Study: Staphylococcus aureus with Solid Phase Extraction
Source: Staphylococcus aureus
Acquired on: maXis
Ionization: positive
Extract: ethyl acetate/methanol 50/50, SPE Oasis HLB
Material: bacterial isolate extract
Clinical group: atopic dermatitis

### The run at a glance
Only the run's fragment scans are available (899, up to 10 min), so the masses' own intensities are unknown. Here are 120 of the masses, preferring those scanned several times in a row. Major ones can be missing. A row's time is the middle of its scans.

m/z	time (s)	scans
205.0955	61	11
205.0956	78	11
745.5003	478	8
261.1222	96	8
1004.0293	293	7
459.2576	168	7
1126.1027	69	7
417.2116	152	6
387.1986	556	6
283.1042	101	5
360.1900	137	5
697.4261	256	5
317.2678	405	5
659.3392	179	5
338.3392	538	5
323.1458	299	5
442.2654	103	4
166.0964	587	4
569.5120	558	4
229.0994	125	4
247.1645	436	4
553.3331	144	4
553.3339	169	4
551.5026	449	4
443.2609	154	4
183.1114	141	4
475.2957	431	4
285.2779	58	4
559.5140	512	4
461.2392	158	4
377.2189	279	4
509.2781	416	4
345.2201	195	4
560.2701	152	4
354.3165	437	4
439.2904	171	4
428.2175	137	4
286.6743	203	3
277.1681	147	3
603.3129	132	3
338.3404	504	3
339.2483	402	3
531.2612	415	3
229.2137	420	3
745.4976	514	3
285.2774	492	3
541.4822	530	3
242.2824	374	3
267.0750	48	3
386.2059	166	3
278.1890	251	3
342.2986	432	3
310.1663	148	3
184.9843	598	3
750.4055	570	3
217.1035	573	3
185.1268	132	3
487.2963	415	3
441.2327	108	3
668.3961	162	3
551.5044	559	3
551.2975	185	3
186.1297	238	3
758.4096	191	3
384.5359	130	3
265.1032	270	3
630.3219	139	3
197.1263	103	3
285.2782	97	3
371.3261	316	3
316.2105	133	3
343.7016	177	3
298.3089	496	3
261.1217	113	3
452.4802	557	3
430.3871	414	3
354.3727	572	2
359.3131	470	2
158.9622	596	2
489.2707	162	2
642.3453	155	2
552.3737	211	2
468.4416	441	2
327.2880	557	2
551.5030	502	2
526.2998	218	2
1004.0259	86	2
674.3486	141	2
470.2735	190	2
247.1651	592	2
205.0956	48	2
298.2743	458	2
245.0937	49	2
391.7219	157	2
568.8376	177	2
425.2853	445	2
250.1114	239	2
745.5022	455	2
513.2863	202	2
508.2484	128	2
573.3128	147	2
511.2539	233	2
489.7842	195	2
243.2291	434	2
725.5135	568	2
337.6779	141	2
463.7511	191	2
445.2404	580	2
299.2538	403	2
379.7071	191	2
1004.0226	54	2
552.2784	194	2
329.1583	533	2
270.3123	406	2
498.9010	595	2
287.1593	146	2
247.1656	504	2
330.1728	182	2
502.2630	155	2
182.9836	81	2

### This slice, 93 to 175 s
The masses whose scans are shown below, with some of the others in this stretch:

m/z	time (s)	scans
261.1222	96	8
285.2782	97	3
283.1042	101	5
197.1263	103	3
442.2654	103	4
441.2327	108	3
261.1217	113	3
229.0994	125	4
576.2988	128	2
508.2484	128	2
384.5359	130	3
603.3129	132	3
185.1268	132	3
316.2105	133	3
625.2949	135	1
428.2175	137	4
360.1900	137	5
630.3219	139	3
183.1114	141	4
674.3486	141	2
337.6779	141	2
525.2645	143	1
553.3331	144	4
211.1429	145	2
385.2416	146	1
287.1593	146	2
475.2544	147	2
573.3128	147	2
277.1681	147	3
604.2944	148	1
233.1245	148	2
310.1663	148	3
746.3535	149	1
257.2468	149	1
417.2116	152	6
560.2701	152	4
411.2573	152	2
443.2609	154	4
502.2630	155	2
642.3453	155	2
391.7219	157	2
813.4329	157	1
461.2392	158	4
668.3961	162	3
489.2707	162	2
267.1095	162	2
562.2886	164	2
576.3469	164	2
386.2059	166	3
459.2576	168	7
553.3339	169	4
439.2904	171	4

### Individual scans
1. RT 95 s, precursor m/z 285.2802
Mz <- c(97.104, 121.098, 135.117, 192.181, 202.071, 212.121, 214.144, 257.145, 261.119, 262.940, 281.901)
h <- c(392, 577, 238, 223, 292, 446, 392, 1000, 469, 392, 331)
Tentative composition C18H37O2+. A better scan would help confirm this. Some main peaks are unassigned, so the spectrum may be mixed.

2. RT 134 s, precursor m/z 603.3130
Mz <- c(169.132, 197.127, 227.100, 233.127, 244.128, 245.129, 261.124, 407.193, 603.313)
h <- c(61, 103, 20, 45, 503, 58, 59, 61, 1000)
Likely CC(C)C(N)C(=O)N1CCCC1C(=O)NC(Cc1ccc(O)cc1)C(=O)N1CCCC1C(=O)NC(CCC(N)=O)C(=O)O or a close isomer (C29H42N6O8, [M+H]+). Estimated probability 0.75. Class: Polypeptides.
Fragment ions: 197.127 C10H17N2O2+ | 233.127 C13H17N2O2+ | 244.128 C10H18N3O4+ | 603.313 C29H43N6O8+ (precursor)

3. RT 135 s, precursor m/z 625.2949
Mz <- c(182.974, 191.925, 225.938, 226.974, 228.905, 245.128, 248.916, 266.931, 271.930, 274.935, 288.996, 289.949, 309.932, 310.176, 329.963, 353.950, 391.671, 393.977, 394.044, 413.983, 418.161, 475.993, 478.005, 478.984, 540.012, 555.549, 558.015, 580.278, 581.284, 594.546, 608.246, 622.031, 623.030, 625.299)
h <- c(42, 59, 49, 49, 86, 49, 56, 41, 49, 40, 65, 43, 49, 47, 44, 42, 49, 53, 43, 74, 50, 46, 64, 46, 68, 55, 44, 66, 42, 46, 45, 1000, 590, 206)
Appears at about the same time as scan 2, and together they fit one molecule, C29H42N6O8, as [M+H]+ there and [M+Na]+ here. The ion is then C29H42N6NaO8+.

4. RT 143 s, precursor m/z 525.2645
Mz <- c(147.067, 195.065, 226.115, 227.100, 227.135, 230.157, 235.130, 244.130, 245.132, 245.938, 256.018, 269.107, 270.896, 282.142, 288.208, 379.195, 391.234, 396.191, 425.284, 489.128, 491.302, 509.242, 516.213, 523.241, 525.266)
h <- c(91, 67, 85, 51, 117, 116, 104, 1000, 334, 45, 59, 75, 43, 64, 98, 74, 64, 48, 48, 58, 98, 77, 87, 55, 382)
Ion C23H37N6O8+, likely [M+H]+ of C23H36N6O8; structure open. Estimated probability 0.83. Class: Polypeptides. A better scan would help confirm this.
Fragment ions: 147.067 C7H7N4+ | 226.115 C5H16N5O5+ | 227.135 C6H19N4O5+ | 256.018 C8H6N3O7+ | 288.208 C17H26N3O+ | 396.191 C22H26N3O4+ | 425.284 C20H37N6O4+ | 525.266 C23H37N6O8+ (precursor)

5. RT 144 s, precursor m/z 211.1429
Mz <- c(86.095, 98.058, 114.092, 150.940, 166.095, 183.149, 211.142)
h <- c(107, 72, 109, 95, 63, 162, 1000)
Tentatively Cyclo(proline-leucine), CC(C)CC1NC(=O)C2CCCN2C1=O or a related isomer (C11H18N2O2, [M+H]+). Estimated probability 0.61. Class: Carboxylic acids and derivatives.
Fragment ions: 86.095 C5H12N+ | 114.092 C6H12NO+ | 183.149 C10H19N2O+ | 211.142 C11H19N2O2+ (precursor)

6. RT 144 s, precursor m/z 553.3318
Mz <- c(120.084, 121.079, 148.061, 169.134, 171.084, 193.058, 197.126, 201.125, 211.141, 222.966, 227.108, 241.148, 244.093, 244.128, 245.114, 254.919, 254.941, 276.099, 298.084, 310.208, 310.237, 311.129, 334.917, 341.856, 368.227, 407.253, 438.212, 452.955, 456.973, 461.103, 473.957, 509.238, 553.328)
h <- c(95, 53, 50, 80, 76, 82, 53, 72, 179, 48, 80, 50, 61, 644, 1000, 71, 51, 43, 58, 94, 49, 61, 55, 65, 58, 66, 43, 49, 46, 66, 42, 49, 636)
Tentative composition C26H45N6O7+. A better scan would help confirm this. Estimated probability 0.71.
Fragment ions: 169.134 C9H17N2O+ | 241.148 C7H21N4O5+ | 244.128 C10H18N3O4+ | 310.208 C11H28N5O5+ | 310.237 C18H32NO3+ | 311.129 C8H19N6O7+ | 368.227 C17H30N5O4+ | 553.328 C26H45N6O7+ (precursor)
Structure candidates for C26H44N6O7 [M+H]+, most likely first: 0.27 CC(C)CC(N)C(=O)N1CCCC1C(=O)NC(C(=O)N1CCCC1C(=O)NC(CCC(N)=O)C(=O)O)C(C)C | 0.73 other

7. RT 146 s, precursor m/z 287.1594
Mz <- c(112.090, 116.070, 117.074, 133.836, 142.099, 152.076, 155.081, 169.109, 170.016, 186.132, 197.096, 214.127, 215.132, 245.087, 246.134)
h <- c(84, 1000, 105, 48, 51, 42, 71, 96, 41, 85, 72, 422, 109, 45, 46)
Ion C13H23N2O5+, likely [M+H]+ of C13H22N2O5; structure open. A better scan would help confirm this. Estimated probability 0.74.
Fragment ions: 116.070 C5H10NO2+ | 155.081 C7H11N2O2+ | 246.134 C11H20NO5+

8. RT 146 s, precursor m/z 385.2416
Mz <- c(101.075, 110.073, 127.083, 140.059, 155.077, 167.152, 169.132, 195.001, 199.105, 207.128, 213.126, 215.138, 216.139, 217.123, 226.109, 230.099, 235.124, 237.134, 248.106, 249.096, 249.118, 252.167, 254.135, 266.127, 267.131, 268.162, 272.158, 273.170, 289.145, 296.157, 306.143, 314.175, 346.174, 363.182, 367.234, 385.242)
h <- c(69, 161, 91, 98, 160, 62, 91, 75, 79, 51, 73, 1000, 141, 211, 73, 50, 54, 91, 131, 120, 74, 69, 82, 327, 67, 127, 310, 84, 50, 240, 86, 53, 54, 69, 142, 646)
Ion C18H33N4O5+, likely [M+H]+ of C18H32N4O5; structure open. Estimated probability 0.92. Class: Polypeptides. A better scan would help confirm this.
Fragment ions: 167.152 C10H19N2+ | 169.132 C9H17N2O+ | 199.105 C9H15N2O3+ | 213.126 C15H17O+ | 215.138 C10H19N2O3+ | 237.134 C11H17N4O2+ | 249.118 C8H17N4O5+ | 254.135 C13H20NO4+ | 268.162 C13H22N3O3+ | 272.158 C12H22N3O4+ | 296.157 C14H22N3O4+ | 367.234 C18H31N4O4+ | 385.242 C18H33N4O5+ (precursor)
Structure candidates for C18H32N4O5 [M+H]+, most likely first: 0.06 CCC(C)C(N)C(=O)NCC(=O)N1CCCC1C(=O)NC(C(=O)O)C(C)C (in silico) | 0.06 CC(C)CC(N)C(=O)NCC(=O)N1CCCC1C(=O)NC(C(=O)O)C(C)C (in silico) | 0.88 other

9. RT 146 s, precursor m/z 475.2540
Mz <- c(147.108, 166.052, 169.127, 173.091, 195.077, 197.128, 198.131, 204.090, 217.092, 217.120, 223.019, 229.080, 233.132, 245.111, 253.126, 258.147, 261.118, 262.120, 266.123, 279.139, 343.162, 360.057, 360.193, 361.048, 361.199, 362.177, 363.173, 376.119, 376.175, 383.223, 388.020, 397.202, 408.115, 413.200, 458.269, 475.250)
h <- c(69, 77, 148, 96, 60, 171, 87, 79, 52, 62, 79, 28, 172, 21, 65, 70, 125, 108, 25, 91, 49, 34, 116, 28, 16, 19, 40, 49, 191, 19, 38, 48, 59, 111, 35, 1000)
Ion C24H35N4O6+, likely [M+H]+ of C24H34N4O6; structure open. Estimated probability 0.90. Class: Polypeptides. A better scan would help confirm this.
Fragment ions: 173.091 C7H13N2O3+ | 195.077 C9H11N2O3+ | 197.128 C10H17N2O2+ | 217.092 C7H13N4O4+ | 217.120 C14H17O2+ | 229.080 C9H13N2O5+ | 233.132 C18H17+ | 245.111 C10H17N2O5+ | 261.118 C9H17N4O5+ | 262.120 C13H16N3O3+ | 279.139 C19H19O2+ | 362.177 C23H24NO3+ | 363.173 C22H23N2O3+ | 376.175 C20H26NO6+ | 475.250 C24H35N4O6+ (precursor)
Structure candidates for C24H34N4O6 [M+H]+, most likely first: 0.15 CC(C)C(N)C(=O)N1CCCC1C(=O)NC(Cc1ccc(O)cc1)C(=O)N1CCCC1C(=O)O (in silico) | 0.85 other

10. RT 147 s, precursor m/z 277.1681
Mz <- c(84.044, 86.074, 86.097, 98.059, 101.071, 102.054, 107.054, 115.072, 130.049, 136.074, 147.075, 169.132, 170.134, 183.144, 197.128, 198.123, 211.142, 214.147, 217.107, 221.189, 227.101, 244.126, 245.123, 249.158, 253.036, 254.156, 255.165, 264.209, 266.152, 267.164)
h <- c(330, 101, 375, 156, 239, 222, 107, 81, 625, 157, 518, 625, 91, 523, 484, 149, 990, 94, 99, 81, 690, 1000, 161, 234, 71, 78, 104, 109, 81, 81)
Fragments with one fitting formula: 102.054 C4H8NO2+, 101.071 C4H9N2O+, 86.097 C5H12N+. Commonly read as 86.097 (leucine or isoleucine immonium), though other structures fit. Formula: undetermined. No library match.

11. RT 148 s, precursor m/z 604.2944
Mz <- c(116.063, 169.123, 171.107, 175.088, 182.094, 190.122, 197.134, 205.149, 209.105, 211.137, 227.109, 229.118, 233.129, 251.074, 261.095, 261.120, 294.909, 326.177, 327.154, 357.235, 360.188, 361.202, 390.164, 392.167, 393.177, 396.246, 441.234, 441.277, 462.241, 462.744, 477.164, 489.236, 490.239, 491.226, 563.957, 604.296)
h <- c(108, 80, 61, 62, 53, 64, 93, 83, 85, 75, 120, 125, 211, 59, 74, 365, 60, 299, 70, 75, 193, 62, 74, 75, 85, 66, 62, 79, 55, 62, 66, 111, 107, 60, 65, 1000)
Tentatively beta-casochemotide-1, CC(C)C(NC(=O)C1CCCN1C(=O)C(N)Cc1ccc(O)cc1)C(=O)NC(CCC(=O)O)C(=O)N1CCCC1C(=O)O or a related isomer (C29H41N5O9, [M+H]+). A better scan would help confirm this. Estimated probability 0.66.
Fragment ions: 169.123 C10H17O2+ | 175.088 C10H11N2O+ | 190.122 C12H16NO+ | 197.134 C15H17+ | 209.105 C14H13N2+ | 229.118 C10H17N2O4+ | 251.074 C9H15O8+ | 477.164 C21H25N4O9+ | 489.236 C24H33N4O7+ | 604.296 C29H42N5O9+ (precursor)

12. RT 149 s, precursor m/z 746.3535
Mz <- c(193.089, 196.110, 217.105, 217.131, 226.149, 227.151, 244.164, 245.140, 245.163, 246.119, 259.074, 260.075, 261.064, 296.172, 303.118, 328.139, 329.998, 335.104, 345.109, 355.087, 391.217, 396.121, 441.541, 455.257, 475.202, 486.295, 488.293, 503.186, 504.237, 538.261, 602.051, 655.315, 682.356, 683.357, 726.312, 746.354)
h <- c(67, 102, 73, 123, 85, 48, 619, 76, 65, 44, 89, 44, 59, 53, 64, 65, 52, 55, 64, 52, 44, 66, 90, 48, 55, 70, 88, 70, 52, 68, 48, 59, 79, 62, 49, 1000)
Ion C35H52N7O9S+, likely [M+H]+ of C35H51N7O9S; structure open. A better scan would help confirm this. Estimated probability 0.83.
Fragment ions: 193.089 C8H17O3S+ | 226.149 C6H20N5O4+ | 244.164 C11H22N3O3+ | 245.163 C15H21N2O+ | 246.119 C8H16N5O4+ | 746.354 C35H52N7O9S+ (precursor)
Structure candidates for C35H51N7O9S [M+H]+, most likely first: 0.18 CS(=O)CCC(NC(=O)C1CCC(=O)N1)C(=O)N1CCCC1C(=O)NC(Cc1ccccc1)C(=O)N1CCCC1C(=O)NC(CCCCN)C(=O)O (in silico) | 0.82 other

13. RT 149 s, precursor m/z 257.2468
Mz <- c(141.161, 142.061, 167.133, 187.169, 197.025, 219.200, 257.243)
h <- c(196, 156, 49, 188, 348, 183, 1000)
Tentative composition C16H33O2+. A better scan would help confirm this.

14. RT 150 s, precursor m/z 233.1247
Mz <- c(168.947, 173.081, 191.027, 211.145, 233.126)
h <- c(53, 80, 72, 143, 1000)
Elutes with scan 5, and together they fit one molecule, C11H18N2O2, as [M+H]+ there and [M+Na]+ here. So this ion is probably C11H18N2NaO2+.

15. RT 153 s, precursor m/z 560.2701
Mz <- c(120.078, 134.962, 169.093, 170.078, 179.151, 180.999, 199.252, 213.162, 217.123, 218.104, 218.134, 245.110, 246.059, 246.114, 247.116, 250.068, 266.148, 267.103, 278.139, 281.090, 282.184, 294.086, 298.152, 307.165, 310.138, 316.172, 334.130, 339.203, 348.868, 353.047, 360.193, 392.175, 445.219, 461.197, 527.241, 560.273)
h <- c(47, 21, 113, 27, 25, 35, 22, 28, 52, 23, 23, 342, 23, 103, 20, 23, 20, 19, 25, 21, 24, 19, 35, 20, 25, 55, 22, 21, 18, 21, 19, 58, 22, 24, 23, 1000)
Likely CC(N)C(=O)N1CCCC1C(=O)NC(Cc1ccccc1)C(=O)N1CCCC1C(=O)NC(CCC(=O)O)C(=O)O or a close isomer (C27H37N5O8, [M+H]+). A better scan would help confirm this. Estimated probability 0.72.
Fragment ions: 170.078 C3H12N3O5+ | 179.151 C6H19N4O2+ | 213.162 C16H21+ | 217.123 C14H17O2+ | 266.148 C13H20N3O3+ | 267.103 C17H15O3+ | 282.184 C19H24NO+ | 392.175 C14H26N5O8+ | 461.197 C22H29N4O7+ | 560.273 C27H38N5O8+ (precursor)

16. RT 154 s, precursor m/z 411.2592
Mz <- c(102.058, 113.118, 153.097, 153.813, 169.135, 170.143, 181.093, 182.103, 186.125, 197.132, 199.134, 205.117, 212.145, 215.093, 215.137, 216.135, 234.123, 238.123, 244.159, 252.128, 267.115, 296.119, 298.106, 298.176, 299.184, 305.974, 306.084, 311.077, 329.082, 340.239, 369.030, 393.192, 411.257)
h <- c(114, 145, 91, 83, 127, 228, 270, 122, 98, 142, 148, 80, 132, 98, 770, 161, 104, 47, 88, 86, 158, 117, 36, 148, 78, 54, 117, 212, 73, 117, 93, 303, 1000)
Ion C20H35N4O5+, likely [M+H]+ of C20H34N4O5; structure open. A better scan would help confirm this. Estimated probability 0.81.
Fragment ions: 181.093 C4H13N4O4+ | 182.103 C6H16NO5+ | 197.132 C15H17+ | 205.117 C8H17N2O4+ | 215.137 C10H19N2O3+ | 234.123 C12H16N3O2+ | 298.176 C14H24N3O4+ | 411.257 C20H35N4O5+ (precursor)

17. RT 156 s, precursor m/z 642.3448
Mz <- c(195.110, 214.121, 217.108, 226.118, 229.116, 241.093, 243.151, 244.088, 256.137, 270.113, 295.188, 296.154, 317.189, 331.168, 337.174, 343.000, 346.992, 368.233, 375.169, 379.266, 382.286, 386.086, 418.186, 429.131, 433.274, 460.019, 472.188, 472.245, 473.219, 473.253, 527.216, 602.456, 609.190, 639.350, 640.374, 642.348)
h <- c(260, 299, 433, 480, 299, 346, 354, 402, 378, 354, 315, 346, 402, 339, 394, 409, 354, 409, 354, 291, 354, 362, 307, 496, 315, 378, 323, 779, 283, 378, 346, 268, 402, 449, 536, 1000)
Ion C28H48N7O10+, likely [M+H]+ of C28H47N7O10; structure open. A better scan would help confirm this. Estimated probability 0.84.
Fragment ions: 214.121 C14H16NO+ | 226.118 C10H16N3O3+ | 243.151 C15H19N2O+ | 296.154 C9H22N5O6+ | 429.131 C15H21N6O9+ | 472.188 C20H30N3O10+ | 642.348 C28H48N7O10+ (precursor)

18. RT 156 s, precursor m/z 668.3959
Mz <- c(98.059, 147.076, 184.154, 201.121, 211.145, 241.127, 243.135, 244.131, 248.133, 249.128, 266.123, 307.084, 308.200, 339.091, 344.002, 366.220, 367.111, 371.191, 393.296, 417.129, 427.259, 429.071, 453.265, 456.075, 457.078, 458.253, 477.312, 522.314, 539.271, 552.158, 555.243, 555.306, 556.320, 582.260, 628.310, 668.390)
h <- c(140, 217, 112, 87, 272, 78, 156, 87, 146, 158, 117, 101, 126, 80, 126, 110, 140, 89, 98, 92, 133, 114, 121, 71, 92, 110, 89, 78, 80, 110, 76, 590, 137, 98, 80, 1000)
Tentative composition C31H54N7O9+. A better scan would help confirm this. Estimated probability 0.70.
Fragment ions: 98.059 C5H8NO+ | 147.076 C5H11N2O3+ | 184.154 C8H18N5+ | 211.145 C11H19N2O2+ | 248.133 C8H18N5O4+ | 539.271 C25H39N4O9+ | 668.390 C31H54N7O9+ (precursor)
Structure candidates for C31H53N7O9 [M+H]+, most likely first: 0.24 CCC(C)C(N)C(=O)N1CCCC1C(=O)N1CCCC1C(=O)NC(CC(C)C)C(=O)NC(C(=O)NC(CCC(N)=O)C(=O)O)C(C)O | 0.76 other

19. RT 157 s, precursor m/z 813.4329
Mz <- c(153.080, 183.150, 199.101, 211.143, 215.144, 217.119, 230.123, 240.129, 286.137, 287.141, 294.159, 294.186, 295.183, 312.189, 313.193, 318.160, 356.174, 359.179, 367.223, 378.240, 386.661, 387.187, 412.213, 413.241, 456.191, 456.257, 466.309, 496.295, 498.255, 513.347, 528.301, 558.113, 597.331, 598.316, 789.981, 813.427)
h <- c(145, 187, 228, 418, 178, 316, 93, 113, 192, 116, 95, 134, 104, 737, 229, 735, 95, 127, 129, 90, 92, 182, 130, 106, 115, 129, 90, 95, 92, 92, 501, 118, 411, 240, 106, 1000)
Ion C36H61N8O13+, likely [M+H]+ of C36H60N8O13; structure open. A better scan would help confirm this. Estimated probability 0.76.
Fragment ions: 183.150 C10H19N2O+ | 211.143 C11H19N2O2+ | 215.144 C15H19O+ | 230.123 C8H16N5O3+ | 240.129 C6H18N5O5+ | 294.159 C18H20N3O+ | 813.427 C36H61N8O13+ (precursor)

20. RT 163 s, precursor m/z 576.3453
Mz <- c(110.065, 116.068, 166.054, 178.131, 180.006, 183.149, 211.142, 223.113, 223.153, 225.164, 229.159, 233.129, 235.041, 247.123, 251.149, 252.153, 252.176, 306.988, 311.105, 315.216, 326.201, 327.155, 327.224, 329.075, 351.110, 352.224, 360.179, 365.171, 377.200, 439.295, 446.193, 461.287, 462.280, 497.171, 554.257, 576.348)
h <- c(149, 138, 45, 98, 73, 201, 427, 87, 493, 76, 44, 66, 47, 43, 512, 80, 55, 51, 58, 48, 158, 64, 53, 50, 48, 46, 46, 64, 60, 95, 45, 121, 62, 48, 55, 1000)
Ion C28H46N7O6+, likely [M+H]+ of C28H45N7O6; structure open. A better scan would help confirm this. Estimated probability 0.89.
Fragment ions: 183.149 C10H19N2O+ | 211.142 C11H19N2O2+ | 229.159 C16H21O+ | 233.129 C13H17N2O2+ | 247.123 C17H15N2+ | 326.201 C11H28N5O6+ | 365.171 C18H25N2O6+ | 576.348 C28H46N7O6+ (precursor)

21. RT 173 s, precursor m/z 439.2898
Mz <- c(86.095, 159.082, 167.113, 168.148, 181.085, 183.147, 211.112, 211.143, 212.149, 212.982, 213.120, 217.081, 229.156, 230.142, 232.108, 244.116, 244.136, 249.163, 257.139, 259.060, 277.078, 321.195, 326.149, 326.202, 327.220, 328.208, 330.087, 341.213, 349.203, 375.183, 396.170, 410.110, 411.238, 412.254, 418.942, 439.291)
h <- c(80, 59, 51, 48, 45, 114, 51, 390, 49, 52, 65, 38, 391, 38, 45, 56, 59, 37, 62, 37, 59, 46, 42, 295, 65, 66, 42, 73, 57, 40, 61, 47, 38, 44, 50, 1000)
Tentative composition C22H39N4O5+. Estimated probability 0.58.
Fragment ions: 86.095 C5H12N+ | 167.113 C4H15N4O3+ | 168.148 C9H18N3+ | 181.085 C10H13O3+ | 183.147 C10H19N2O+ | 211.112 C15H15O+ | 211.143 C11H19N2O2+ | 217.081 C8H13N2O5+ | 232.108 C12H14N3O2+ | 244.116 C11H18NO5+ | 249.163 C19H21+ | 257.139 C13H21O5+ | 321.195 C21H25N2O+ | 327.220 C19H27N4O+ | 341.213 C16H29N4O4+ | 349.203 C20H29O5+ | 439.291 C22H39N4O5+ (precursor)
Structure candidates for C22H38N4O5 [M+H]+, most likely first: 0.06 CC(C)CC(N)C(=O)N1CCCC1C(=O)N1CCCC1C(=O)NC(CC(C)C)C(=O)O | 0.05 CCC(C)C(NC(=O)C1CCCN1C(=O)C1CCCN1C(=O)C(N)CC(C)C)C(=O)O (in silico) | 0.03 CCC(C)C(N)C(=O)N1CCCC1C(=O)N1CCCC1C(=O)NC(C(=O)O)C(C)CC (in silico) | 0.86 other

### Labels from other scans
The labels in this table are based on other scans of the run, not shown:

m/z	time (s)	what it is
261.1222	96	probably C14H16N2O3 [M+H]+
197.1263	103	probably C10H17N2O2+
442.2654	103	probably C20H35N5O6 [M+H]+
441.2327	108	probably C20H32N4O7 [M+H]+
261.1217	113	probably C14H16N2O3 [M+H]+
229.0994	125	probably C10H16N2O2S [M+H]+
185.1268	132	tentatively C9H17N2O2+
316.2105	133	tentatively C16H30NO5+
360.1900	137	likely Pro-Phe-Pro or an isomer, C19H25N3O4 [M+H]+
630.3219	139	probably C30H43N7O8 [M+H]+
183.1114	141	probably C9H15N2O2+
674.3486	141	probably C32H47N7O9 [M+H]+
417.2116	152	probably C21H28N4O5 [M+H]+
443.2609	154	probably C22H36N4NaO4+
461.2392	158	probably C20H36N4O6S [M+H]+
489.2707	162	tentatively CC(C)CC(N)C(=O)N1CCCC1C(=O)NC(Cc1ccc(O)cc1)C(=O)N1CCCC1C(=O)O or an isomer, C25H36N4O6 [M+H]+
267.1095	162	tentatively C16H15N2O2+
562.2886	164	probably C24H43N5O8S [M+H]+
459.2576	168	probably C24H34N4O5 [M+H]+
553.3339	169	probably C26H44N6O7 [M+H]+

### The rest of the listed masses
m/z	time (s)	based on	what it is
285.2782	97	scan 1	tentatively C18H37O2+ (the spectrum may be mixed)
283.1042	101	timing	probably [M+Na]+ of the molecule that gives 261.1222 (C14H16N2O3)
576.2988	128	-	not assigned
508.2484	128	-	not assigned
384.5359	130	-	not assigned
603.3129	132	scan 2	likely CC(C)C(N)C(=O)N1CCCC1C(=O)NC(Cc1ccc(O)cc1)C(=O)N1CCCC1C(=O)NC(CCC(N)=O)C(=O)O or an isomer, C29H42N6O8 [M+H]+
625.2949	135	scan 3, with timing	probably [M+Na]+ of the molecule that gives 603.3129 (C29H42N6O8)
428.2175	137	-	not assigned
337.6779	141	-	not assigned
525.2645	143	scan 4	probably C23H36N6O8 [M+H]+
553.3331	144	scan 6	tentatively C26H45N6O7+
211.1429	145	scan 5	tentatively Cyclo(proline-leucine) or an isomer, C11H18N2O2 [M+H]+
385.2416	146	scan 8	probably C18H32N4O5 [M+H]+
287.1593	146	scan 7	probably C13H22N2O5 [M+H]+
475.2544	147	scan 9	probably C24H34N4O6 [M+H]+
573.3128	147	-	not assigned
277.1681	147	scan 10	not assigned
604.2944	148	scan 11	tentatively beta-casochemotide-1 or an isomer, C29H41N5O9 [M+H]+
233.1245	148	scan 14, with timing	probably [M+Na]+ of the molecule that gives 211.1429 (tentatively Cyclo(proline-leucine) or an isomer)
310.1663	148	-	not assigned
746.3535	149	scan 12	probably C35H51N7O9S [M+H]+
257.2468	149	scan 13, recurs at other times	tentatively C16H33O2+ (perhaps background, or a peak's tail)
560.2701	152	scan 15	likely CC(N)C(=O)N1CCCC1C(=O)NC(Cc1ccccc1)C(=O)N1CCCC1C(=O)NC(CCC(=O)O)C(=O)O or an isomer, C27H37N5O8 [M+H]+
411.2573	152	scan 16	probably C20H34N4O5 [M+H]+
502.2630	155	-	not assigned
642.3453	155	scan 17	probably C28H47N7O10 [M+H]+
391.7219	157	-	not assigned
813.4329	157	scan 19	probably C36H60N8O13 [M+H]+
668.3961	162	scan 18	tentatively C31H54N7O9+
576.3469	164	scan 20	probably C28H45N7O6 [M+H]+
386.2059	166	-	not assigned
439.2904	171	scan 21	tentatively C22H39N4O5+

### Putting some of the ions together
- At 96 s, 2 masses probably come from one molecule, C14H16N2O3: 261.1222 [M+H]+ and 283.1042 [M+Na]+.
- At 132 s, 2 masses probably come from one molecule, likely CC(C)C(N)C(=O)N1CCCC1C(=O)NC(Cc1ccc(O)cc1)C(=O)N1CCCC1C(=O)NC(CCC(N)=O)C(=O)O or an isomer (C29H42N6O8): 603.3129 [M+H]+ and 625.2949 [M+Na]+.
- At 145 s, 2 masses probably come from one molecule, tentatively Cyclo(proline-leucine) or an isomer (C11H18N2O2): 211.1429 [M+H]+ and 233.1245 [M+Na]+.